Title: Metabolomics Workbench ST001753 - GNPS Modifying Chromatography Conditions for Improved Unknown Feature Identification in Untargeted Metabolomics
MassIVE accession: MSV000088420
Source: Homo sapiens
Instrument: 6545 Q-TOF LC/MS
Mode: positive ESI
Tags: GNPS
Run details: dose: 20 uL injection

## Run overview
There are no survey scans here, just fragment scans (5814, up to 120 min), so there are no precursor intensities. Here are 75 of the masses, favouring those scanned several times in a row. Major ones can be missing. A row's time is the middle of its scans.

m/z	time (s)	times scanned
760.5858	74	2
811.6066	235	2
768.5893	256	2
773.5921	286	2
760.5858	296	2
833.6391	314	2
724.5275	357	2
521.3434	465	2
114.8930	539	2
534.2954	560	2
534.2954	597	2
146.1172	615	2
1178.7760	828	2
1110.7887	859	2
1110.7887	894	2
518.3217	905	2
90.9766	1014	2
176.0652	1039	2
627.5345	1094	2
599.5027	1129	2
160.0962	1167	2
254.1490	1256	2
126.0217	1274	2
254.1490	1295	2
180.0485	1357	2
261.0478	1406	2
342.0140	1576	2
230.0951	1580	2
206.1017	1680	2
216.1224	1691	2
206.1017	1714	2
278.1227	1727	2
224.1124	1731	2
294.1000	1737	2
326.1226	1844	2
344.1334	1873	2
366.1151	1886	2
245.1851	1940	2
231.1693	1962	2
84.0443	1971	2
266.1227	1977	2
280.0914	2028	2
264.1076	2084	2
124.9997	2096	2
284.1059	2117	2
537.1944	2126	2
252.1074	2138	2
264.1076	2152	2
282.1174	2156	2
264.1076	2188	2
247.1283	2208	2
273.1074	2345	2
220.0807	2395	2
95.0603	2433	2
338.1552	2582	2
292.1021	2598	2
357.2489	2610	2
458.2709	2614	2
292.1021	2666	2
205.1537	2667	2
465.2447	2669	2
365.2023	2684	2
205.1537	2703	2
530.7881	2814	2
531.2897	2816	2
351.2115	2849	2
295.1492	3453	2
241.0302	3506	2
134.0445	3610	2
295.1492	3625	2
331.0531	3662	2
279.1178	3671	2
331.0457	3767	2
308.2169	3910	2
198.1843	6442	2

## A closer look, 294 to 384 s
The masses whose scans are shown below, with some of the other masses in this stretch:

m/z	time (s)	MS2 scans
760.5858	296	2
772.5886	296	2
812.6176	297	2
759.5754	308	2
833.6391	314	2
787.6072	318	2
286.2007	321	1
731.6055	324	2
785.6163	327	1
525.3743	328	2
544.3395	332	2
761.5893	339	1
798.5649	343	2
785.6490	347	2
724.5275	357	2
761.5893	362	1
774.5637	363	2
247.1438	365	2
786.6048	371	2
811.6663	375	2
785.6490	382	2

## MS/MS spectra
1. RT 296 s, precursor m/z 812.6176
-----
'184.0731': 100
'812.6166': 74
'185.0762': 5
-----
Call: [M+H]+ of PC 38:3, C46H86NO8P.
Fragment ions:
- 812.6166 = precursor
- 184.0731 = C5H15NO4P+

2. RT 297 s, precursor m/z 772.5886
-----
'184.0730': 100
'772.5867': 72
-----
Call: C43H83NO8P+; most likely C43H82NO8P as [M+H]+. No structure assigned. Class: Glycerophospholipids.
Fragment ions:
- 772.5867 = precursor
- 184.0730 = C5H15NO4P+

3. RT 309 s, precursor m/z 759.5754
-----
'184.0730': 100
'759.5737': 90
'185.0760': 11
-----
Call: Probably PC 34:2, C42H80NO8P, as [M+H]+. The selected precursor is its M+1 isotope peak.

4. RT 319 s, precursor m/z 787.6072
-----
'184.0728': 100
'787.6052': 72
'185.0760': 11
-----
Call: Ion formula probably C44H85NO8P+. Class: Glycerophospholipids. The selected precursor is its M+1 isotope peak.

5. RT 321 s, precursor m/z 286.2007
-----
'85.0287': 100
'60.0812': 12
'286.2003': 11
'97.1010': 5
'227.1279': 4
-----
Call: Ion formula C15H28NO4+; adduct and structure open. Class: Fatty Acyls.
Fragment ions:
- 286.2003 = precursor
- 227.1279 = C12H19O4+ (loss of C3H9N)
- 97.1010 = C7H13+
- 85.0287 = C4H5O2+
- 60.0812 = C3H10N+

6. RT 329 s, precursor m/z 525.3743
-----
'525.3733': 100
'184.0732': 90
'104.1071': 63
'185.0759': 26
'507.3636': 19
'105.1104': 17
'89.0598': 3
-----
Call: Ion formula C26H55NO7P+; adduct and structure open. Class: Glycerophospholipids. The selected precursor is its M+1 isotope peak.

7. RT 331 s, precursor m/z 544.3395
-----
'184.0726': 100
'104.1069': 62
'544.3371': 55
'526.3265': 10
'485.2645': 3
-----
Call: Tentatively the lipid LPC 20:4 (C28H50NO7P, [M+H]+).
Fragment ions:
- 544.3371 = precursor
- 526.3265 = C28H49NO6P+ (loss of H2O)
- 184.0726 = C5H15NO4P+
- 104.1069 = C5H14NO+

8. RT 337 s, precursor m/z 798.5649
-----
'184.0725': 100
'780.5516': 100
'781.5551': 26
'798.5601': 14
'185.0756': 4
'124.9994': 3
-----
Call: [M+H]+ of PC 36:4;O, C44H80NO9P.
Fragment ions:
- 798.5601 = precursor
- 780.5516 = C44H79NO8P+ (loss of H2O)
- 184.0725 = C5H15NO4P+

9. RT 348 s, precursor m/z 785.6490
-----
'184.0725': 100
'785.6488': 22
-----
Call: Probably SM 40:2;O2, C45H89N2O6P, as [M+H]+.
Fragment ions:
- 785.6488 = precursor
- 184.0725 = C5H15NO4P+

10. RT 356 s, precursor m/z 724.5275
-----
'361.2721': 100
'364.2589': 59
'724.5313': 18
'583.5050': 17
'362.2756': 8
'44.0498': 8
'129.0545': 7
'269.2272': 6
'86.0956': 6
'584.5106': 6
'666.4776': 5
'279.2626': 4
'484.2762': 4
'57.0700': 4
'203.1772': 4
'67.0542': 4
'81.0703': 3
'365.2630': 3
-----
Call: C41H75NO7P+; most likely C41H74NO7P as [M+H]+. No structure assigned. Class: Glycerophospholipids.
Fragment ions:
- 724.5313 = precursor
- 583.5050 = C39H67O3+
- 364.2589 = C18H39NO4P+
- 361.2721 = C23H37O3+
- 269.2272 = C20H29+
- 129.0545 = C6H9O3+
- 86.0956 = C5H12N+
- 44.0498 = C2H6N+

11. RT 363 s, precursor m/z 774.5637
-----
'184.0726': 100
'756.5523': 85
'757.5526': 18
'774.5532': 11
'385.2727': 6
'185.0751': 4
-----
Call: C42H81NO9P+; most likely C42H80NO9P as [M+H]+. No structure assigned. Class: Glycerophospholipids.
Fragment ions:
- 756.5523 = C42H79NO8P+ (loss of H2O)
- 184.0726 = C5H15NO4P+

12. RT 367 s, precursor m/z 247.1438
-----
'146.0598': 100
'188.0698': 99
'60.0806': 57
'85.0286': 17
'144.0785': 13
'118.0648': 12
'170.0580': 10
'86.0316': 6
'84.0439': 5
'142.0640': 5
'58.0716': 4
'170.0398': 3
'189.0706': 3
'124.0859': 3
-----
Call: Neutral formula C14H18N2O2 ([M+H]+); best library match Hypaphorine, SMILES C(c1c[nH]c2ccccc12)C(C(=O)[O-])[N+](C)(C)C. Compound class: Organic acids and derivatives > Carboxylic acids and derivatives.
Fragment ions:
- 188.0698 = C11H10NO2+ (loss of C3H9N)
- 146.0598 = C9H8NO+
- 142.0640 = C10H8N+
- 118.0648 = C8H8N+
- 60.0806 = C3H10N+ protonated trimethylamine

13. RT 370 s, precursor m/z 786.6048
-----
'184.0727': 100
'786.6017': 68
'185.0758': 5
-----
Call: Ion formula probably C44H85NO8P+. A better scan would help confirm this.
Fragment ions:
- 786.6017 = precursor
- 184.0727 = C5H15NO4P+

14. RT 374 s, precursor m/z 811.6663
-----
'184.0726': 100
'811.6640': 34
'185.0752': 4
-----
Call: [M+H]+ of SM 42:3;O2, C47H91N2O6P.
Fragment ions:
- 811.6640 = precursor
- 184.0726 = C5H15NO4P+

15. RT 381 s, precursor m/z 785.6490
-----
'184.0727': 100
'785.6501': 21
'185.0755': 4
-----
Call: [M+H]+ of SM 40:2;O2, C45H89N2O6P.
Fragment ions:
- 785.6501 = precursor
- 184.0727 = C5H15NO4P+

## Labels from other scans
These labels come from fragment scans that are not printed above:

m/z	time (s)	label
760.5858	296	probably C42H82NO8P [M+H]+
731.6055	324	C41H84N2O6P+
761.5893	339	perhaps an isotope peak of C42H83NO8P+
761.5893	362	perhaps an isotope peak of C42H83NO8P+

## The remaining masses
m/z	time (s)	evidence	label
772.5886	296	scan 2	probably C43H82NO8P [M+H]+
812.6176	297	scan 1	PC 38:3, C46H86NO8P [M+H]+
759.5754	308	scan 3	perhaps an isotope peak of C42H81NO8P+
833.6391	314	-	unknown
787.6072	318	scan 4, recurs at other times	perhaps an isotope peak of C44H85NO8P+ (perhaps background, or a peak's tail)
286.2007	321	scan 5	C15H28NO4+
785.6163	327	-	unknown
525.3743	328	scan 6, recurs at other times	perhaps an isotope peak of C26H55NO7P+ (perhaps background, or a peak's tail)
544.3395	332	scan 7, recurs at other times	tentatively LPC 20:4, C28H50NO7P [M+H]+ (perhaps background, or a peak's tail)
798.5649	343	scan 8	PC 36:4;O, C44H80NO9P [M+H]+
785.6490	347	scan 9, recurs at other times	likely SM 40:2;O2, C45H89N2O6P [M+H]+ (perhaps background, or a peak's tail)
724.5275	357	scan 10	probably C41H74NO7P [M+H]+
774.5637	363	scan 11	probably C42H80NO9P [M+H]+
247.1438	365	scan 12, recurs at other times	putatively Hypaphorine, C14H18N2O2 [M+H]+ (perhaps background, or a peak's tail)
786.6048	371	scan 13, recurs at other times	tentatively C44H85NO8P+ (perhaps background, or a peak's tail)
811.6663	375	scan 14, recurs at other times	SM 42:3;O2, C47H91N2O6P [M+H]+ (perhaps background, or a peak's tail)
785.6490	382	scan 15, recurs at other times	SM 40:2;O2, C45H89N2O6P [M+H]+ (perhaps background, or a peak's tail)